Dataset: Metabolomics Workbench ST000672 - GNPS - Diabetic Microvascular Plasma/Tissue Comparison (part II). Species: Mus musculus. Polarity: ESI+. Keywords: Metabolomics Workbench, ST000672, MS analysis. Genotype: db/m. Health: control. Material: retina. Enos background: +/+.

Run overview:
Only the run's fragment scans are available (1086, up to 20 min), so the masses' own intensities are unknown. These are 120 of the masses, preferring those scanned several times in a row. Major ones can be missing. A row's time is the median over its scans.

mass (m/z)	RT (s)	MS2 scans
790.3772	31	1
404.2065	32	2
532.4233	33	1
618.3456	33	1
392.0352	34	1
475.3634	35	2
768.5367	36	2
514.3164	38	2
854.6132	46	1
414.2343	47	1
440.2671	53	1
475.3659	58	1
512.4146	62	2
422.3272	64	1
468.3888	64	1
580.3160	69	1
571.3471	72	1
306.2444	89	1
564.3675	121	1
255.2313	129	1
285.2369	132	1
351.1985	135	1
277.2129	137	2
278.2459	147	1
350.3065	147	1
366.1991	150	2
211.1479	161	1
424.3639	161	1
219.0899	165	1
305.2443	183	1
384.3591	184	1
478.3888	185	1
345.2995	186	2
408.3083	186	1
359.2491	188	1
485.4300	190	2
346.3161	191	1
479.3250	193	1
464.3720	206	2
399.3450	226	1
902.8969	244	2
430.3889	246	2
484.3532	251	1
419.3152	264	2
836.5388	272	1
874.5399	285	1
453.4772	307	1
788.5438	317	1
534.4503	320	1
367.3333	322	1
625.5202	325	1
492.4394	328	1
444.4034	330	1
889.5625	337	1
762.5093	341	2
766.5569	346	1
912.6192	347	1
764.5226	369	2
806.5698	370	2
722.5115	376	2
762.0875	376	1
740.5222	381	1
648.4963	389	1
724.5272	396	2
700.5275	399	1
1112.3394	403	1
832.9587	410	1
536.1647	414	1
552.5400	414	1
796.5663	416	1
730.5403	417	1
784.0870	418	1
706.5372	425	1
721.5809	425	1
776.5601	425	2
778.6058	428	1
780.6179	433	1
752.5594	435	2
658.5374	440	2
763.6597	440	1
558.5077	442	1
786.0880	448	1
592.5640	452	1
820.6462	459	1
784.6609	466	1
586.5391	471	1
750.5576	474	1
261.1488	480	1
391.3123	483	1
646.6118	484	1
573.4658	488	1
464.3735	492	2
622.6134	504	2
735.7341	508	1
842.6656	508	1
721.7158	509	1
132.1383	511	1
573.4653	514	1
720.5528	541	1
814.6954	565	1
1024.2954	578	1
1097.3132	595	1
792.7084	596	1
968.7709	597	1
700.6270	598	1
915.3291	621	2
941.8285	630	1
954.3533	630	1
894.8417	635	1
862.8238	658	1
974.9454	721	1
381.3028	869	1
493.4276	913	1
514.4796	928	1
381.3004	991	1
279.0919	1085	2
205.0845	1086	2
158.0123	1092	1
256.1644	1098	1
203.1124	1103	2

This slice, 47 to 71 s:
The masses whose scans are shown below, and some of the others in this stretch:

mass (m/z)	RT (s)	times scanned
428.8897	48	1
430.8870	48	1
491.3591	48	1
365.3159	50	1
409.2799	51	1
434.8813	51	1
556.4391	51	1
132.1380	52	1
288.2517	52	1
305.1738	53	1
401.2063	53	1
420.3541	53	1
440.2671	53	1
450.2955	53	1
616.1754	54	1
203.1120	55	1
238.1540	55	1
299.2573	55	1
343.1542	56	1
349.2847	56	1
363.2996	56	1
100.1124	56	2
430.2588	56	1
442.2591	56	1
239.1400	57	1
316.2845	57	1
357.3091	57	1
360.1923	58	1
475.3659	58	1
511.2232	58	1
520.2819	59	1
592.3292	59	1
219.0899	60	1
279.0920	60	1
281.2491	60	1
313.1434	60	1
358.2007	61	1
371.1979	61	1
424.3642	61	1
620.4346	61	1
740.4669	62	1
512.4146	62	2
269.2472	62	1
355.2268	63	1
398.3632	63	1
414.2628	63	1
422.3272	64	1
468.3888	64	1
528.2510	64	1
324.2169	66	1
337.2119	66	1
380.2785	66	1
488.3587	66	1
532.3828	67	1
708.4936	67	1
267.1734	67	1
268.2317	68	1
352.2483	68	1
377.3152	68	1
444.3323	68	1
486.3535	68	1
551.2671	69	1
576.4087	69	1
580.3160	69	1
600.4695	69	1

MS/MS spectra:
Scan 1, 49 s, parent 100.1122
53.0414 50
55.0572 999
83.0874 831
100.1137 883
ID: Ion formula C6H14N+; adduct and structure open.

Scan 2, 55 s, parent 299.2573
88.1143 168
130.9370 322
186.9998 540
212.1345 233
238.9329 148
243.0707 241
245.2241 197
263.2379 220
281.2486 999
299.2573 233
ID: Likely formula C18H34O3 ([M+H]+, ion C18H35O3+).

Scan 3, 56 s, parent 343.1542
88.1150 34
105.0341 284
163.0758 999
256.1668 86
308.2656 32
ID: Tentatively Di(propylene glycol) dibenzoate, CC(COCC(C)OC(=O)c1ccccc1)OC(=O)c1ccccc1 (C20H22O5, [M+H]+). A better scan would help confirm this. Estimated probability 0.56.
Fragment ions:
163.0758 C10H11O2+
105.0341 C7H5O+
Ranked candidates for C20H22O5 [M+H]+:
Di(propylene glycol) dibenzoate, CC(COCC(C)OC(=O)c1ccccc1)OC(=O)c1ccccc1, p=0.56
3-(3-benzoyloxypropoxy)propyl benzoate, O=C(OCCCOCCCOC(=O)c1ccccc1)c1ccccc1, p=0.08
2-(2-benzoyloxypropoxy)propyl benzoate, CC(COC(=O)c1ccccc1)OCC(C)OC(=O)c1ccccc1, p=0.07
not listed, p=0.29

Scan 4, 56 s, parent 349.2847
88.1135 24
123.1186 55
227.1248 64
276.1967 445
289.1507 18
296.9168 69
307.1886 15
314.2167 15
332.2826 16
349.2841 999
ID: Likely formula C21H36N2O2 ([M+H]+, ion C21H37N2O2+). A better scan would help confirm this. Estimated probability 0.81.
Fragment ions:
349.2841 precursor
276.1967 C17H26NO2+ loss of C4H11N
Ranked candidates for C21H36N2O2 [M+H]+:
CCCCCCC=CC1CC(=O)N(C2CC(C)(C)NC(C)(C)C2)C1=O, p=0.17
CC1(C)CC(NC(=O)CC23CC4CC(CC(O)(C4)C2)C3)CC(C)(C)N1 (in silico), p=0.06
not listed, p=0.77

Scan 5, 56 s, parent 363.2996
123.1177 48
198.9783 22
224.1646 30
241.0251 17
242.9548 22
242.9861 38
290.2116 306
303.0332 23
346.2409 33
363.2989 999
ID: Likely formula C22H38N2O2 ([M+H]+, ion C22H39N2O2+). A better scan would help confirm this. Estimated probability 0.74.
Fragment ions:
363.2989 precursor
290.2116 C18H28NO2+ loss of C4H11N
224.1646 C13H22NO2+
123.1177 C9H15+
Ranked candidates for C22H38N2O2 [M+H]+:
CCOC(=O)C(CCN(CC)CC)(CCN(CC)CC)c1ccccc1, p=0.11
not listed, p=0.89

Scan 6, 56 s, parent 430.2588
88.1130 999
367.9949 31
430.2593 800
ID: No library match. Ranked ion formulas (unconfirmed): C25H36NO5+, score 0.50. By mass alone: 88.1130 C5H14N+.

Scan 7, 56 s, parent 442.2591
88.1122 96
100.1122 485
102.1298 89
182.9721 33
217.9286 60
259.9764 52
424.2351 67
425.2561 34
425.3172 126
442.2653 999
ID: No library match. Formula: undetermined. By mass alone: 100.1122 C6H14N+, 88.1122 C5H14N+.

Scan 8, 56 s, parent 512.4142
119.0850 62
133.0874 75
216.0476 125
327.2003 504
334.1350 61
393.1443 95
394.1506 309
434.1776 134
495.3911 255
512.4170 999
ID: Best ion formula, uncertain: C26H58NO8+. A better scan would help confirm this.

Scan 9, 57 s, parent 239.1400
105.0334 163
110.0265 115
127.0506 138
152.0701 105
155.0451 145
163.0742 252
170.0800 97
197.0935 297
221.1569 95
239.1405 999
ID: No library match. Formula: undetermined. Neutral losses: C3H6 to 197.0935.

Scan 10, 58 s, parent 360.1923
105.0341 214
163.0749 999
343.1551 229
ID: Best ion formula, uncertain: C22H27NNaO2+. Another ion of the same compound would help confirm this. Estimated probability 0.78.
Fragment ions:
163.0749 C10H11O2+
105.0341 C7H5O+

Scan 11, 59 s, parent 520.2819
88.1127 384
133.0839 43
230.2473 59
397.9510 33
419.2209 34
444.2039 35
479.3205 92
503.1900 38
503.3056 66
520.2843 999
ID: Tentatively Bomedemstat, CN1CCN(C(=O)C(CCCNC2CC2c2ccc(F)cc2)NC(=O)c2ccc(-n3ccnn3)cc2)CC1 (C28H34FN7O2, [M+H]+). A better scan would help confirm this. Estimated probability 0.64.
Fragment ions:
520.2843 precursor
419.2209 C23H27N6O2+
88.1127 C5H14N+
Ranked candidates for C28H34FN7O2 [M+H]+:
Bomedemstat, CN1CCN(C(=O)C(CCCNC2CC2c2ccc(F)cc2)NC(=O)c2ccc(-n3ccnn3)cc2)CC1, p=0.64
not listed, p=0.36

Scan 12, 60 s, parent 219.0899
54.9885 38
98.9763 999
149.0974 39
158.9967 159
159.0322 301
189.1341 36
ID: Reads as metal adduct ion. Estimated probability 0.71.

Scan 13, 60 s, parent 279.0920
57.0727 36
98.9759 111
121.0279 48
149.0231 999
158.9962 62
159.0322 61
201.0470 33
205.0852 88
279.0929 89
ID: Ion formula C18H16OP+; adduct and structure open. Much of the strong signal is not assigned to this ion.

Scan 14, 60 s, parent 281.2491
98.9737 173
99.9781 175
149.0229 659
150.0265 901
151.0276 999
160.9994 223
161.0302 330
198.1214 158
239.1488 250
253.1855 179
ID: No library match. Formula: undetermined.

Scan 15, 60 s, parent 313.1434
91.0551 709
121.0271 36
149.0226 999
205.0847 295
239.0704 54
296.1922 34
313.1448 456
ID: [M+H]+ of C19H20O4; probably Benzyl butyl phthalate, CCCCOC(=O)c1ccccc1C(=O)OCc1ccccc1 or a near isomer. Estimated probability 0.81. Likely class: Benzene and substituted derivatives.
Fragment ions:
313.1448 precursor
239.0704 C15H11O3+ loss of C4H10O
205.0847 C12H13O3+
149.0226 C8H5O3+
91.0551 C7H7+
Ranked candidates for C19H20O4 [M+H]+:
Benzyl butyl phthalate, CCCCOC(=O)c1ccccc1C(=O)OCc1ccccc1, p=0.45
not listed, p=0.55

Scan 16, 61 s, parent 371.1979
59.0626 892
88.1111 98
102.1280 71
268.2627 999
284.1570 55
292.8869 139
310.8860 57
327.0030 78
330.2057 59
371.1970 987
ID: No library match. Formula: undetermined. By mass alone: 102.1280 C6H16N+, 88.1111 C5H14N+.

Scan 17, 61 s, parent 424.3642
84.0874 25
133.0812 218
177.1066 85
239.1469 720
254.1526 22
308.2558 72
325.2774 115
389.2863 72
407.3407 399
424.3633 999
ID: Best ion formula, uncertain: C22H50NO6+. A better scan would help confirm this.

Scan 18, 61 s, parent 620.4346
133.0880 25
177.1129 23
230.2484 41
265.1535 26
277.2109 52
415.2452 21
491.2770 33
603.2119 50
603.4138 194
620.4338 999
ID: Ion formula C32H62NO10+; adduct and structure open. Estimated probability 0.97. Likely class: Benzene and substituted derivatives. A better scan would help confirm this.
Fragment ions:
620.4338 precursor
603.4138 C32H59O10+ loss of NH3
230.2484 C14H32NO+
177.1129 C8H17O4+

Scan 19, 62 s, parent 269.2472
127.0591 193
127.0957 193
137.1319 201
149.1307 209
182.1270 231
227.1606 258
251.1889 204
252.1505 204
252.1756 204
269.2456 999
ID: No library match. Formula: undetermined.

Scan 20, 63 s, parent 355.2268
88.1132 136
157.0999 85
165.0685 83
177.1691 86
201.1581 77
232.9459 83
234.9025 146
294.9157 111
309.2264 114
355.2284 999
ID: Best ion formula, uncertain: C23H31O3+.

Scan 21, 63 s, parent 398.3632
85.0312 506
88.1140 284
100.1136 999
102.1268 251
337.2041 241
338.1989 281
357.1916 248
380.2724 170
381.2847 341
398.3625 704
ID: Best ion formula, uncertain: C24H48NO3+.

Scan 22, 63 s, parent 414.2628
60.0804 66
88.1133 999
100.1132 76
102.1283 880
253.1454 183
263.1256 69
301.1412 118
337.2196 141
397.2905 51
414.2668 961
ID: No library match. Formula: undetermined. By mass alone: 102.1283 C6H16N+, 100.1132 C6H14N+, 88.1133 C5H14N+, 60.0804 C3H10N+.

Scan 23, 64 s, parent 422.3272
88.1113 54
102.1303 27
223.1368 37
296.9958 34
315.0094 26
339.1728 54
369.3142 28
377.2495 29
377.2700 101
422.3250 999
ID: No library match. Formula: undetermined. Neutral losses: C2H7N to 377.2700. By mass alone: 88.1113 C5H14N+.

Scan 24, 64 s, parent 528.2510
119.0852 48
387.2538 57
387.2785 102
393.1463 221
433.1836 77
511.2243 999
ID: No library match. Ranked ion formulas (unconfirmed): C28H38N3O5S+, score 0.39. Neutral losses: NH3 to 511.2243.

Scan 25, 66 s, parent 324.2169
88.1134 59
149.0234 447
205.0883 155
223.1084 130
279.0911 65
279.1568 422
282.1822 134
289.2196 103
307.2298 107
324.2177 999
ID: Best ion formula, uncertain: C18H30NO4+.

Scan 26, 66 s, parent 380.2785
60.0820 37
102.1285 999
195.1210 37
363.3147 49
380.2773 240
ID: Best ion formula, uncertain: C22H38NO4+. A better scan would help confirm this. Estimated probability 0.71.
Fragment ions:
380.2773 precursor
102.1285 C6H16N+

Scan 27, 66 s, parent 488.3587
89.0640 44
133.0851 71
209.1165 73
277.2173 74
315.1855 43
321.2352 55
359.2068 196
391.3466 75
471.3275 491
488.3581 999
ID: Ion formula C26H50NO7+; adduct and structure open. A better scan would help confirm this.

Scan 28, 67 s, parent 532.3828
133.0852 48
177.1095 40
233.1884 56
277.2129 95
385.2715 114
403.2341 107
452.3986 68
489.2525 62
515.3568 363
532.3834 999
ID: Tentatively CC(C)(C)CC(C)(C)c1ccc(OCCOCCOCCOCCOCCOCCOCCO)cc1 (C28H50O8, [M+NH4]+). A better scan would help confirm this. Estimated probability 0.60.
Fragment ions:
532.3834 precursor
515.3568 C28H51O8+ loss of NH3
403.2341 C20H35O8+
385.2715 C25H37O3+
Ranked candidates for C28H50O8 [M+NH4]+:
CC(C)(C)CC(C)(C)c1ccc(OCCOCCOCCOCCOCCOCCOCCO)cc1, p=0.60
CCCCCC(C)(C)c1ccc(OCCOCCOCCOCCOCCOCCOCCO)cc1, p=0.04
CCCCCCCCc1ccc(OCCOCCOCCOCCOCCOCCOCCO)cc1, p=0.03
not listed, p=0.33

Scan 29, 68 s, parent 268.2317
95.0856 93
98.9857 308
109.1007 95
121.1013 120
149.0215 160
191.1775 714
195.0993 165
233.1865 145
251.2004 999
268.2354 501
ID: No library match. Formula: undetermined.

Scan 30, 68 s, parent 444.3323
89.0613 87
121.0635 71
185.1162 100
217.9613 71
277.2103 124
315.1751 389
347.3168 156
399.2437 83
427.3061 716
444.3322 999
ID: Tentatively CC(C)(C)CC(C)(C)c1ccc(OCCOCCOCCOCCOCCO)cc1 (C24H42O6, [M+NH4]+). A better scan would help confirm this. Estimated probability 0.67.
Fragment ions:
444.3322 precursor
427.3061 C24H43O6+ loss of NH3
347.3168 C20H43O4+ loss of C4H3NO2
185.1162 C10H17O3+
Ranked candidates for C24H42O6 [M+NH4]+:
CC(C)(C)CC(C)(C)c1ccc(OCCOCCOCCOCCOCCO)cc1, p=0.67
not listed, p=0.33

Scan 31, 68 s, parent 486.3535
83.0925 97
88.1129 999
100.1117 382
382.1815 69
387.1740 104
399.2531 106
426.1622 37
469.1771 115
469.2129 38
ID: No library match. Ranked ion formulas (unconfirmed): C30H48NO4+, score 0.10. By mass alone: 100.1117 C6H14N+, 88.1129 C5H14N+.

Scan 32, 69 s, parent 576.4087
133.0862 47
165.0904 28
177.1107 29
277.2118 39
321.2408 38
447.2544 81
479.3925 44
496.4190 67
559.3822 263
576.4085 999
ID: Likely formula C30H54O9 ([M+NH4]+, ion C30H58NO9+). A better scan would help confirm this. Estimated probability 0.91.
Fragment ions:
576.4085 precursor
559.3822 C30H55O9+ loss of NH3
479.3925 C26H55O7+ loss of C4H3NO2
165.0904 C10H13O2+
133.0862 C6H13O3+
Ranked candidates for C30H54O9 [M+NH4]+:
Anapoe-X-114, CC(C)(C)CC(C)(C)c1ccc(OCCOCCOCCOCCOCCOCCOCCOCCO)cc1, p=0.40
CCCCCCCCc1ccc(OCCOCCOCCOCCOCCOCCOCCOCCO)cc1, p=0.26
not listed, p=0.34

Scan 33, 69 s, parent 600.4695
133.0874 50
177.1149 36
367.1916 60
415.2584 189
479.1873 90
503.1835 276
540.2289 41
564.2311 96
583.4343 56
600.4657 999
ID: Ion formula C30H66NO10+; adduct and structure open. A better scan would help confirm this.

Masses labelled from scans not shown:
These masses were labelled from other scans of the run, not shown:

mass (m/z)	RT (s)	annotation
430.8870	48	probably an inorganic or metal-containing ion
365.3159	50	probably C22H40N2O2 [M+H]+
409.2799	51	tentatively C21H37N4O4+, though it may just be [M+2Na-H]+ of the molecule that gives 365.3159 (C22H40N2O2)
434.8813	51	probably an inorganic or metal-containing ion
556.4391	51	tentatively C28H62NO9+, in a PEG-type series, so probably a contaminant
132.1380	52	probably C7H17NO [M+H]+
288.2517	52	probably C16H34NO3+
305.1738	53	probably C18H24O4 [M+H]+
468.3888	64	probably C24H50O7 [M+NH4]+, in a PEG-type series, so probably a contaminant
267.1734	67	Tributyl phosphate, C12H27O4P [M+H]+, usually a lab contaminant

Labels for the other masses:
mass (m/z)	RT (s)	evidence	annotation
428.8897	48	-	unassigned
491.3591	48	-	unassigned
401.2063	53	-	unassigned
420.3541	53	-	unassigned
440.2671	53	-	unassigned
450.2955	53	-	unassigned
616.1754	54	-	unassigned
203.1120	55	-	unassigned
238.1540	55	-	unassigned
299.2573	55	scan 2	probably C18H34O3 [M+H]+
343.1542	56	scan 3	tentatively Di(propylene glycol) dibenzoate, C20H22O5 [M+H]+, usually a lab contaminant
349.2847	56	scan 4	probably C21H36N2O2 [M+H]+
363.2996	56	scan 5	probably C22H38N2O2 [M+H]+
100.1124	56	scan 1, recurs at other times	probably C6H14N+ (perhaps background, or a peak's tail)
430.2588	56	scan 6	unassigned
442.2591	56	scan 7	unassigned
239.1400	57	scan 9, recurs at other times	unassigned (perhaps background, or a peak's tail)
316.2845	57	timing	probably [M+NH4]+ of the molecule that gives 299.2573 (C18H34O3)
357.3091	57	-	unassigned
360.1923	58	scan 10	tentatively C22H27NNaO2+
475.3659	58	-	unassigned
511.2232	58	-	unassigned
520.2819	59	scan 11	tentatively Bomedemstat, C28H34FN7O2 [M+H]+
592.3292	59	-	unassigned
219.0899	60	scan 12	probably a metal adduct ion
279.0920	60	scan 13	probably C18H16OP+ (the spectrum may be mixed)
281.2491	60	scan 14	unassigned
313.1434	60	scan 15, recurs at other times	likely Benzyl butyl phthalate or an isomer, C19H20O4 [M+H]+, usually a lab contaminant (perhaps background, or a peak's tail)
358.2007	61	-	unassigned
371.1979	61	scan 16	unassigned
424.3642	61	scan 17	tentatively C22H50NO6+, in a PEG-type series, so probably a contaminant
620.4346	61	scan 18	probably C32H62NO10+, in a PEG-type series, so probably a contaminant
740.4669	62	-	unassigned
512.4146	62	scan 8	tentatively C26H58NO8+, in a PEG-type series, so probably a contaminant
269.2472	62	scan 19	unassigned
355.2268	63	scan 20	tentatively C23H31O3+
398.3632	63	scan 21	tentatively C24H48NO3+
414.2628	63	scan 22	unassigned
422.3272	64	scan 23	unassigned
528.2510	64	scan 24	unassigned
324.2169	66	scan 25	tentatively C18H30NO4+
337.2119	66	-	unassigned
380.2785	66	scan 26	tentatively C22H38NO4+
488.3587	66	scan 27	probably C26H50NO7+, in a PEG-type series, so probably a contaminant
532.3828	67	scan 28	tentatively CC(C)(C)CC(C)(C)c1ccc(OCCOCCOCCOCCOCCOCCOCCO)cc1, C28H50O8 [M+NH4]+, usually a lab contaminant
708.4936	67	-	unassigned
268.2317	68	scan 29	unassigned
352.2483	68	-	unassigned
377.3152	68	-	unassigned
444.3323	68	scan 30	tentatively CC(C)(C)CC(C)(C)c1ccc(OCCOCCOCCOCCOCCO)cc1, C24H42O6 [M+NH4]+, usually a lab contaminant
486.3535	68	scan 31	unassigned
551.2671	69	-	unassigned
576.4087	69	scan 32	probably C30H54O9 [M+NH4]+, in a PEG-type series, so probably a contaminant
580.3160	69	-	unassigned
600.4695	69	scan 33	probably C30H66NO10+, in a PEG-type series, so probably a contaminant

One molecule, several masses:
- At 55 s, 2 masses probably come from one molecule, C18H34O3: 299.2573 [M+H]+ and 316.2845 [M+NH4]+.